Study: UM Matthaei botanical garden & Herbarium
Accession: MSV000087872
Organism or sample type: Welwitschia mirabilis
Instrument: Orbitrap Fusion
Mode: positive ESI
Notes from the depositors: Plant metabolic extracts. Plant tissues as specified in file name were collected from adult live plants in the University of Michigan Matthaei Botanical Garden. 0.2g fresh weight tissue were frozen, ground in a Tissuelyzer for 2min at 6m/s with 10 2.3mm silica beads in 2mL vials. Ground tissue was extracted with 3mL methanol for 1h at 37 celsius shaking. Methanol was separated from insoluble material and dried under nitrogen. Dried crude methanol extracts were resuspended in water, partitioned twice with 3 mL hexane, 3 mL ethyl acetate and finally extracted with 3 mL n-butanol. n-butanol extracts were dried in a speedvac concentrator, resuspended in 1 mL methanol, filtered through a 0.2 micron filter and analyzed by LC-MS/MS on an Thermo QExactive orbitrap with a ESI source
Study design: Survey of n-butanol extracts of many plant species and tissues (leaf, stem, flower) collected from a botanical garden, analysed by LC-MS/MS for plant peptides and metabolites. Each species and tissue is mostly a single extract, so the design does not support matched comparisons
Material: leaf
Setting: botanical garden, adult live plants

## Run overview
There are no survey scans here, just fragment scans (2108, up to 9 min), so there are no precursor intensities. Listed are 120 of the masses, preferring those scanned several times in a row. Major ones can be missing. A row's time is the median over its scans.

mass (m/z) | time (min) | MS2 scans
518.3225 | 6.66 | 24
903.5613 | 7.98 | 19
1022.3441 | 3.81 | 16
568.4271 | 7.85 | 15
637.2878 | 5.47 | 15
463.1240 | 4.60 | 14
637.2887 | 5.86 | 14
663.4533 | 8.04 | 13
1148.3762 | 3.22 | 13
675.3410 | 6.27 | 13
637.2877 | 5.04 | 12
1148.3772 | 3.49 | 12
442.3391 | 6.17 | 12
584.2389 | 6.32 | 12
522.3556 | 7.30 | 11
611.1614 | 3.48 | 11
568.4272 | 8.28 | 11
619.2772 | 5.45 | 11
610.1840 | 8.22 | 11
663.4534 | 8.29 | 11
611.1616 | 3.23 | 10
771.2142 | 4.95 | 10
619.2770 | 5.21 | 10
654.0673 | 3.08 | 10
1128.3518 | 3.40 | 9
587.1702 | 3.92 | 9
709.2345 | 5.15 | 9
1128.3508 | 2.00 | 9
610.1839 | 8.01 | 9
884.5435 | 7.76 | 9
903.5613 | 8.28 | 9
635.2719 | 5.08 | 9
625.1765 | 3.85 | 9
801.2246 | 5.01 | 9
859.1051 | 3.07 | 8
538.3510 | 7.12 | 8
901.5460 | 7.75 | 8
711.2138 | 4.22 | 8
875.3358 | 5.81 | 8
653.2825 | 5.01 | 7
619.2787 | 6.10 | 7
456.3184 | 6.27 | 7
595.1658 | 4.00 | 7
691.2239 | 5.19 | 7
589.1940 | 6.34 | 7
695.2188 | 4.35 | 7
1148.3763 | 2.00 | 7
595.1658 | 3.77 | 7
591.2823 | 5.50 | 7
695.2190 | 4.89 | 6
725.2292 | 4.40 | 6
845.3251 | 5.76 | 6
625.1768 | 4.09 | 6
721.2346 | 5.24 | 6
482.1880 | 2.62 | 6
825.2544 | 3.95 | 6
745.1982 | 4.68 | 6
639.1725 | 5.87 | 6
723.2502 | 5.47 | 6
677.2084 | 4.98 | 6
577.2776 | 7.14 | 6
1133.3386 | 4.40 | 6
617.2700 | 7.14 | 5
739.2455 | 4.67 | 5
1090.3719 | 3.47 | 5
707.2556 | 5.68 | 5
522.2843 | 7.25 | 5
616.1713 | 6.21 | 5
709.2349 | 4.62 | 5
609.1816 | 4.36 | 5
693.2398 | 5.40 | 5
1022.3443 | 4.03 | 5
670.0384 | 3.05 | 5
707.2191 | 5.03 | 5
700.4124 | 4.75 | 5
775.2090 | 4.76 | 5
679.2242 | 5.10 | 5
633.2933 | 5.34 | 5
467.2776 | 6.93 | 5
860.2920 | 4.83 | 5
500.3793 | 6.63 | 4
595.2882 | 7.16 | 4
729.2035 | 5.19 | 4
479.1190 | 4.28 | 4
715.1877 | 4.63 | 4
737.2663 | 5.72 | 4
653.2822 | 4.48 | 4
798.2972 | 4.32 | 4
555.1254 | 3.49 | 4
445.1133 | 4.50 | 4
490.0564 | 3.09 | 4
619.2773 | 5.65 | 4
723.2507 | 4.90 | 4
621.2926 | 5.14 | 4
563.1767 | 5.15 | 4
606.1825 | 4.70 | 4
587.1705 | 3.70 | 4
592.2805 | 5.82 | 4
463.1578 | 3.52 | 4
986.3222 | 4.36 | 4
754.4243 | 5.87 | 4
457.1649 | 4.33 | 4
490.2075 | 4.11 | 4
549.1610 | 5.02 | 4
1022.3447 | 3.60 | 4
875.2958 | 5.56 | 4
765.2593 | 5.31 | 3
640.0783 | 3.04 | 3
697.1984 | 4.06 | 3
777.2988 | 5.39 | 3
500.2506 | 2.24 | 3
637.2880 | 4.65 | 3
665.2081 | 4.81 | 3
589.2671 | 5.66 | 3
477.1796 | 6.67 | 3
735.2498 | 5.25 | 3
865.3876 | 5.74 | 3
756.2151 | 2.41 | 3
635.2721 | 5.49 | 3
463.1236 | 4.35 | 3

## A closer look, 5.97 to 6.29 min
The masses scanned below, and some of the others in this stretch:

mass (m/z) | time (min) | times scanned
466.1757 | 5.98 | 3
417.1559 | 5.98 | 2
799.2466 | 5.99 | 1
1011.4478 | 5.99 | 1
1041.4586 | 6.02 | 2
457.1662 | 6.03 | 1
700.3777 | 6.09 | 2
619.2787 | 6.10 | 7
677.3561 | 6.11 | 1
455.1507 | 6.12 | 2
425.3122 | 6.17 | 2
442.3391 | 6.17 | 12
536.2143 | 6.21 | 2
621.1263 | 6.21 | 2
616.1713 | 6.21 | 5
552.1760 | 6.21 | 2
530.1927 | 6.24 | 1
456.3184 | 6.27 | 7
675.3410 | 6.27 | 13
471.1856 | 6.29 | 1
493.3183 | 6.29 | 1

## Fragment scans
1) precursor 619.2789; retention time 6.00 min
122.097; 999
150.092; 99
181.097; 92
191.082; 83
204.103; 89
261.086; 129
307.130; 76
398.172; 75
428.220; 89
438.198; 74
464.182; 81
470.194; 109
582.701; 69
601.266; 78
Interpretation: Fragment formulas: 261.086 C13H13N2O4+, 122.097 C8H12N+. Likely formula C33H38N4O8 ([M+H]+, ion C33H39N4O8+). (p = 0.74)

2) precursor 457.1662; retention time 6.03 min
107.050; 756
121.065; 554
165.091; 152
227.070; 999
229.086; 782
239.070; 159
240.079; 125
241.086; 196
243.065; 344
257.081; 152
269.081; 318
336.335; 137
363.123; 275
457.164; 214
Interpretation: Assigned ions: 229.086 C14H13O3+, 227.070 C14H11O3+. Ion formula C28H25O6+; adduct and structure open. (p = 1.00)

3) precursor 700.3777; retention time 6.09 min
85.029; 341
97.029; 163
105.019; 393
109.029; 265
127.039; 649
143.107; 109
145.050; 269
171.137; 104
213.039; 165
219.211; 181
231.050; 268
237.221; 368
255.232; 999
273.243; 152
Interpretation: Fragments: 255.232 C16H31O2+, 237.221 C16H29O+, 145.050 C6H9O4+, 127.039 C6H7O3+, 105.019 C3H5O4+, 85.029 C4H5O2+. Likely formula C31H54O16 ([M+NH4]+, ion C31H58NO16+). (p = 0.95)

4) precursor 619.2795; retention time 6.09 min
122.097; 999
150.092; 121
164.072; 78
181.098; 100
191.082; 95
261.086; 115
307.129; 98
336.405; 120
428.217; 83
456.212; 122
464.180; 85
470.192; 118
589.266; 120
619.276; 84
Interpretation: Fragments: 456.212 C24H30N3O6+, 122.097 C8H12N+. Likely formula C33H38N4O8 ([M+H]+, ion C33H39N4O8+). (p = 0.74)

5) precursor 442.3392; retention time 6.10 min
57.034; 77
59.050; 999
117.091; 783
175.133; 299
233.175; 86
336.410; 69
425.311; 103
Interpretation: Fragment formulas: 117.091 C6H13O2+, 59.050 C3H7O+. [M+NH4]+ of C21H44O8, probably PPG (7), CC(O)COC(C)COC(C)COC(C)COC(C)COC(C)COC(C)CO. (p = 0.86). Likely class: Organooxygen compounds.
Structure candidates for C21H44O8 [M+NH4]+, most likely first: 0.86 PPG (7), CC(O)COC(C)COC(C)COC(C)COC(C)COC(C)COC(C)CO; 0.03 CC(O)COCC(C)OCC(C)OCC(C)OCC(C)OCC(C)OCC(C)O; 0.11 none of these

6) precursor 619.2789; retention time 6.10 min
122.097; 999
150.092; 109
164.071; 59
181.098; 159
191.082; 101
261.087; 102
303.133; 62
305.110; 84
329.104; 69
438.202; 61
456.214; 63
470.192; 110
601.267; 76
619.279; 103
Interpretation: Assigned product ions: 181.098 C9H13N2O2+, 122.097 C8H12N+. Likely formula C33H38N4O8 ([M+H]+, ion C33H39N4O8+). (p = 0.74)

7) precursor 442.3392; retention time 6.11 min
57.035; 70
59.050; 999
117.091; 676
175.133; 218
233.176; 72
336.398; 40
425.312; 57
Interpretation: Assigned ions: 175.133 C9H19O3+, 117.091 C6H13O2+, 59.050 C3H7O+. [M+NH4]+ of C21H44O8, probably PPG (7), CC(O)COC(C)COC(C)COC(C)COC(C)COC(C)COC(C)CO. (p = 0.86). Likely class: Organooxygen compounds.
Structure candidates for C21H44O8 [M+NH4]+, most likely first: 0.86 PPG (7), CC(O)COC(C)COC(C)COC(C)COC(C)COC(C)COC(C)CO; 0.03 CC(O)COCC(C)OCC(C)OCC(C)OCC(C)OCC(C)OCC(C)O; 0.11 none of these

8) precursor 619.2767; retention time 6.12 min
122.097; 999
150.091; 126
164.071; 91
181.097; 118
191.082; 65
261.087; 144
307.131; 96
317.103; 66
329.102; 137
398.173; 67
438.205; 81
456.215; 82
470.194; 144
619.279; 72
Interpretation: Assigned ions: 261.087 C13H13N2O4+, 181.097 C9H13N2O2+, 150.091 C9H12NO+, 122.097 C8H12N+. Likely formula C33H38N4O8 ([M+H]+, ion C33H39N4O8+). (p = 0.74)

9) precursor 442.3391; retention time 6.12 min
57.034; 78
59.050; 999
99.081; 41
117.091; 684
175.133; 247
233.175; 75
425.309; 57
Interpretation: Fragment formulas: 175.133 C9H19O3+, 117.091 C6H13O2+, 59.050 C3H7O+, 57.034 C3H5O+. [M+NH4]+ of C21H44O8, probably PPG (7), CC(O)COC(C)COC(C)COC(C)COC(C)COC(C)COC(C)CO. (p = 0.86). Likely class: Organooxygen compounds.
Structure candidates for C21H44O8 [M+NH4]+, most likely first: 0.86 PPG (7), CC(O)COC(C)COC(C)COC(C)COC(C)COC(C)COC(C)CO; 0.03 CC(O)COCC(C)OCC(C)OCC(C)OCC(C)OCC(C)OCC(C)O; 0.11 none of these

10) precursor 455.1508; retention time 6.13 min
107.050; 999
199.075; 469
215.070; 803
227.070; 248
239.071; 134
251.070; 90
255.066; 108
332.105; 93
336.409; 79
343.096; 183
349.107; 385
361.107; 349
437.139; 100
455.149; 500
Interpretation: Assigned ions: 361.107 C22H17O5+, 349.107 C21H17O5+, 227.070 C14H11O3+, 215.070 C13H11O3+, 199.075 C13H11O2+, 107.050 C7H7O+. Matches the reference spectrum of epsilon-viniferin. Formula C28H22O6, ion [M+H]+, structure c1(C=Cc2ccc(O)cc2)cc(O)cc2c1C(c1cc(O)cc(O)c1)C(c1ccc(O)cc1)O2.

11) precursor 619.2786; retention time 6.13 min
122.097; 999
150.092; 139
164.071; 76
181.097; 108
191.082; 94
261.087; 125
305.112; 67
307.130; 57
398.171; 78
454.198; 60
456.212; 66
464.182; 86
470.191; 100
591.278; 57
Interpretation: Assigned ions: 470.191 C24H28N3O7+, 261.087 C13H13N2O4+, 191.082 C10H11N2O2+, 181.097 C9H13N2O2+, 150.092 C9H12NO+, 122.097 C8H12N+. Likely formula C33H38N4O8 ([M+H]+, ion C33H39N4O8+). (p = 0.77)

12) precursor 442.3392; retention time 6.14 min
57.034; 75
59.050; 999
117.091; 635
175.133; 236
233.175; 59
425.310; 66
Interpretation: Assigned ions: 425.310 C21H45O8+, 233.175 C12H25O4+, 175.133 C9H19O3+, 117.091 C6H13O2+, 59.050 C3H7O+, 57.034 C3H5O+. [M+NH4]+ of C21H44O8, probably PPG (7), CC(O)COC(C)COC(C)COC(C)COC(C)COC(C)COC(C)CO. (p = 0.86). Likely class: Organooxygen compounds.
Structure candidates for C21H44O8 [M+NH4]+, most likely first: 0.86 PPG (7), CC(O)COC(C)COC(C)COC(C)COC(C)COC(C)COC(C)CO; 0.03 CC(O)COCC(C)OCC(C)OCC(C)OCC(C)OCC(C)OCC(C)O; 0.11 none of these

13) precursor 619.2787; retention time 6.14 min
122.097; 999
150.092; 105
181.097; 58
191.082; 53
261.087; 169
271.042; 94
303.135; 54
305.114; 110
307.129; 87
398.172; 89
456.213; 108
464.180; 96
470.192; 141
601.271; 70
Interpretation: Assigned ions: 470.192 C24H28N3O7+, 305.114 C15H17N2O5+, 261.087 C13H13N2O4+, 122.097 C8H12N+. Likely formula C33H38N4O8 ([M+H]+, ion C33H39N4O8+). (p = 0.74)

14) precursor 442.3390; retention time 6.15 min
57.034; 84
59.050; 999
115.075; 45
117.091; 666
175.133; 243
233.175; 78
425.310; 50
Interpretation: Assigned product ions: 425.310 C21H45O8+, 233.175 C12H25O4+, 175.133 C9H19O3+, 117.091 C6H13O2+, 59.050 C3H7O+, 57.034 C3H5O+. [M+NH4]+ of C21H44O8, probably PPG (7), CC(O)COC(C)COC(C)COC(C)COC(C)COC(C)COC(C)CO. (p = 0.86). Likely class: Organooxygen compounds.
Structure candidates for C21H44O8 [M+NH4]+, most likely first: 0.86 PPG (7), CC(O)COC(C)COC(C)COC(C)COC(C)COC(C)COC(C)CO; 0.03 CC(O)COCC(C)OCC(C)OCC(C)OCC(C)OCC(C)OCC(C)O; 0.11 none of these

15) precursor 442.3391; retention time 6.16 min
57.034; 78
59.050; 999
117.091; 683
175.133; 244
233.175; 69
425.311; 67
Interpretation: Assigned ions: 175.133 C9H19O3+, 117.091 C6H13O2+, 59.050 C3H7O+. [M+NH4]+ of C21H44O8, probably PPG (7), CC(O)COC(C)COC(C)COC(C)COC(C)COC(C)COC(C)CO. (p = 0.86).
Structure candidates for C21H44O8 [M+NH4]+, most likely first: 0.86 PPG (7), CC(O)COC(C)COC(C)COC(C)COC(C)COC(C)COC(C)CO; 0.03 CC(O)COCC(C)OCC(C)OCC(C)OCC(C)OCC(C)OCC(C)O; 0.11 none of these

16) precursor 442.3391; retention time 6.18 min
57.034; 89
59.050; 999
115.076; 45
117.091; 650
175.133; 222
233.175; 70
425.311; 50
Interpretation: [M+NH4]+ of C21H44O8, probably PPG (7), CC(O)COC(C)COC(C)COC(C)COC(C)COC(C)COC(C)CO. (p = 0.86). Likely class: Organooxygen compounds.
Structure candidates for C21H44O8 [M+NH4]+, most likely first: 0.86 PPG (7), CC(O)COC(C)COC(C)COC(C)COC(C)COC(C)COC(C)CO; 0.03 CC(O)COCC(C)OCC(C)OCC(C)OCC(C)OCC(C)OCC(C)O; 0.11 none of these

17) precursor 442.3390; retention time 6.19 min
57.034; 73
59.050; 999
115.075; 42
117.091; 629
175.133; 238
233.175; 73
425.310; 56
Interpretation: Fragment formulas: 233.175 C12H25O4+, 175.133 C9H19O3+, 117.091 C6H13O2+, 59.050 C3H7O+. [M+NH4]+ of C21H44O8, probably PPG (7), CC(O)COC(C)COC(C)COC(C)COC(C)COC(C)COC(C)CO. (p = 0.86). Likely class: Organooxygen compounds.
Structure candidates for C21H44O8 [M+NH4]+, most likely first: 0.86 PPG (7), CC(O)COC(C)COC(C)COC(C)COC(C)COC(C)COC(C)CO; 0.03 CC(O)COCC(C)OCC(C)OCC(C)OCC(C)OCC(C)OCC(C)O; 0.11 none of these

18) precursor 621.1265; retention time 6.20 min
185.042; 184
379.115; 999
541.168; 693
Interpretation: Ion formula probably C26H30NaO14S+. (p = 0.64)

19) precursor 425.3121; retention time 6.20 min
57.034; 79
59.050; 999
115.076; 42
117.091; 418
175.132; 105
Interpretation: Appears at about the same time as scan 5, and together they fit one molecule, C21H44O8, as [M+NH4]+ there and [M+H]+ here. Peaks explained: 117.091 C6H13O2+, 59.050 C3H7O+. Putatively PPG (7) (C21H44O8, [M+H]+): CC(COC(C)COC(C)COC(C)COC(C)CO)OCC(C)OCC(C)O. Belongs to Organic oxygen compounds / Organooxygen compounds.

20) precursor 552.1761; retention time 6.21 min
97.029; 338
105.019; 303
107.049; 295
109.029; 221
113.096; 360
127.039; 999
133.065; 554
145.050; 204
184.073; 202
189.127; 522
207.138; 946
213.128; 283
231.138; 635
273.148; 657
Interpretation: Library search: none. Formula candidates: C22H34NO13S+ 0.08. Small ions: 127.039 C6H7O3+, 113.096 C7H13O+, 107.049 C7H7O+, 105.019 C3H5O4+, 97.029 C5H5O2+.

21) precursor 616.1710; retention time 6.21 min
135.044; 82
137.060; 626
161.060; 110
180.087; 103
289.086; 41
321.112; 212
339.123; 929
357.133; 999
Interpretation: Assigned product ions: 357.133 C20H21O6+, 339.123 C20H19O5+. Likely formula C26H30O14S ([M+NH4]+, ion C26H34NO14S+). (p = 0.98)

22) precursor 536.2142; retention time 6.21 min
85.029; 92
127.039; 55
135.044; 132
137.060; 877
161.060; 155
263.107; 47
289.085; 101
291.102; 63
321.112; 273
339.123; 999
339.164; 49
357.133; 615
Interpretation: Assigned product ions: 357.133 C20H21O6+, 339.123 C20H19O5+, 161.060 C10H9O2+, 137.060 C8H9O2+. Level 3: related to the [M+NH4]+ ion of Styraxlignolide f, COc1ccc(CC2C(=O)OCC2Cc2ccc(OC3OC(CO)C(O)C(O)C3O)c(OC)c2)cc1OC, with -CH4 (-16.0313 Da). Likely C26H30O11, observed as [M+NH4]+. The scaffold is a hypothesis.

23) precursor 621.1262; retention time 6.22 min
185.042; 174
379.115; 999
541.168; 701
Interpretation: Comes out with scan 21, and the two masses fit one molecule, C26H30O14S, as [M+NH4]+ there and [M+Na]+ here. So this ion is probably C26H30NaO14S+.

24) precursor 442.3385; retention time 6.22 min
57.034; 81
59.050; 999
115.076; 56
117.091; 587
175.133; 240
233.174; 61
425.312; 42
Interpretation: Fragment formulas: 175.133 C9H19O3+, 117.091 C6H13O2+, 59.050 C3H7O+. [M+NH4]+ of C21H44O8, probably PPG (7), CC(O)COC(C)COC(C)COC(C)COC(C)COC(C)COC(C)CO. (p = 0.86). Likely class: Organooxygen compounds.
Structure candidates for C21H44O8 [M+NH4]+, most likely first: 0.86 PPG (7), CC(O)COC(C)COC(C)COC(C)COC(C)COC(C)COC(C)CO; 0.03 CC(O)COCC(C)OCC(C)OCC(C)OCC(C)OCC(C)OCC(C)O; 0.11 none of these

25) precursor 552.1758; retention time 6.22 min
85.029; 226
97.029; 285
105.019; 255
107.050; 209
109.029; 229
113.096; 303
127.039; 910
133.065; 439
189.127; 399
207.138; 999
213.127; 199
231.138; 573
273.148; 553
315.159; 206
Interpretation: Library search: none. Formula candidates: C22H34NO13S+ 0.11. Small ions: 127.039 C6H7O3+, 113.096 C7H13O+, 109.029 C6H5O2+, 105.019 C3H5O4+, 97.029 C5H5O2+.

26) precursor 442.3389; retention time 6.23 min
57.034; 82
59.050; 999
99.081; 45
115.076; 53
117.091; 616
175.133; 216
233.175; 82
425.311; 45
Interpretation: Peaks explained: 117.091 C6H13O2+, 59.050 C3H7O+. [M+NH4]+ of C21H44O8, probably PPG (7), CC(O)COC(C)COC(C)COC(C)COC(C)COC(C)COC(C)CO. (p = 0.86). Likely class: Organooxygen compounds.
Structure candidates for C21H44O8 [M+NH4]+, most likely first: 0.86 PPG (7), CC(O)COC(C)COC(C)COC(C)COC(C)COC(C)COC(C)CO; 0.03 CC(O)COCC(C)OCC(C)OCC(C)OCC(C)OCC(C)OCC(C)O; 0.11 none of these

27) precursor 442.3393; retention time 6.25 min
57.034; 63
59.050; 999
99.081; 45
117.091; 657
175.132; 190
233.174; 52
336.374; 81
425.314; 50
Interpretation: Peaks explained: 117.091 C6H13O2+, 59.050 C3H7O+. [M+NH4]+ of C21H44O8, probably PPG (7), CC(O)COC(C)COC(C)COC(C)COC(C)COC(C)COC(C)CO. (p = 0.86).
Structure candidates for C21H44O8 [M+NH4]+, most likely first: 0.86 PPG (7), CC(O)COC(C)COC(C)COC(C)COC(C)COC(C)COC(C)CO; 0.03 CC(O)COCC(C)OCC(C)OCC(C)OCC(C)OCC(C)OCC(C)O; 0.11 none of these

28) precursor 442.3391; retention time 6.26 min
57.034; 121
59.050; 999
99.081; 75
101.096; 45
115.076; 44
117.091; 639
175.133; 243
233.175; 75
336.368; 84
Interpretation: Fragment formulas: 233.175 C12H25O4+, 175.133 C9H19O3+, 117.091 C6H13O2+, 99.081 C6H11O+, 59.050 C3H7O+, 57.034 C3H5O+. [M+NH4]+ of C21H44O8, probably PPG (7), CC(O)COC(C)COC(C)COC(C)COC(C)COC(C)COC(C)CO. (p = 0.86). Likely class: Organooxygen compounds.
Structure candidates for C21H44O8 [M+NH4]+, most likely first: 0.86 PPG (7), CC(O)COC(C)COC(C)COC(C)COC(C)COC(C)COC(C)CO; 0.03 CC(O)COCC(C)OCC(C)OCC(C)OCC(C)OCC(C)OCC(C)O; 0.11 none of these

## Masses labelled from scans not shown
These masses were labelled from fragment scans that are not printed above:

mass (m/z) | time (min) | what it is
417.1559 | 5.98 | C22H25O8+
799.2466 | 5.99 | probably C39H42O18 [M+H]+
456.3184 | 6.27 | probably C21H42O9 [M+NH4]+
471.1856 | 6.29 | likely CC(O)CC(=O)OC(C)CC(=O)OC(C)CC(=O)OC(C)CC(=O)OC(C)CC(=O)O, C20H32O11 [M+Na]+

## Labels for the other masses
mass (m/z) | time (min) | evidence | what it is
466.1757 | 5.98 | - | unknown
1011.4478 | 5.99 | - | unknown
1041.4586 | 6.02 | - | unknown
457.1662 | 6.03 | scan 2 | C28H25O6+
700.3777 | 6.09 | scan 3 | probably C31H54O16 [M+NH4]+
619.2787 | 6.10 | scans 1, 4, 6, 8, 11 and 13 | probably C33H38N4O8 [M+H]+
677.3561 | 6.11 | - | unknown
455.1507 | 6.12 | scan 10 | putatively epsilon-viniferin, C28H22O6 [M+H]+
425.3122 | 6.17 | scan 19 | putatively PPG (7), C21H44O8 [M+H]+, usually a lab contaminant
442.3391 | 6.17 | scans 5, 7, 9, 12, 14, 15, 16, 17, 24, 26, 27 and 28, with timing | probably [M+NH4]+ of the molecule that gives 425.3122 (putatively PPG (7)), usually a lab contaminant
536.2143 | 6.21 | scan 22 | probably C26H30O11 [M+NH4]+
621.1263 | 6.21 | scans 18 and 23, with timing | probably [M+Na]+ of the molecule that gives 616.1713 (C26H30O14S)
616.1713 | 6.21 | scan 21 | probably C26H30O14S [M+NH4]+
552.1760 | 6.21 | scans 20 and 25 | unknown
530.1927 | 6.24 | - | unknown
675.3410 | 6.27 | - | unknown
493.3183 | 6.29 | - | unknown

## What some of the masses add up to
- At 6.17 min, 2 masses probably come from one molecule, putatively PPG (7) (C21H44O8), usually a lab contaminant: 425.3122 [M+H]+ and 442.3391 [M+NH4]+.
- At 6.21 min, 2 masses probably come from one molecule, C26H30O14S: 616.1713 [M+NH4]+ and 621.1263 [M+Na]+.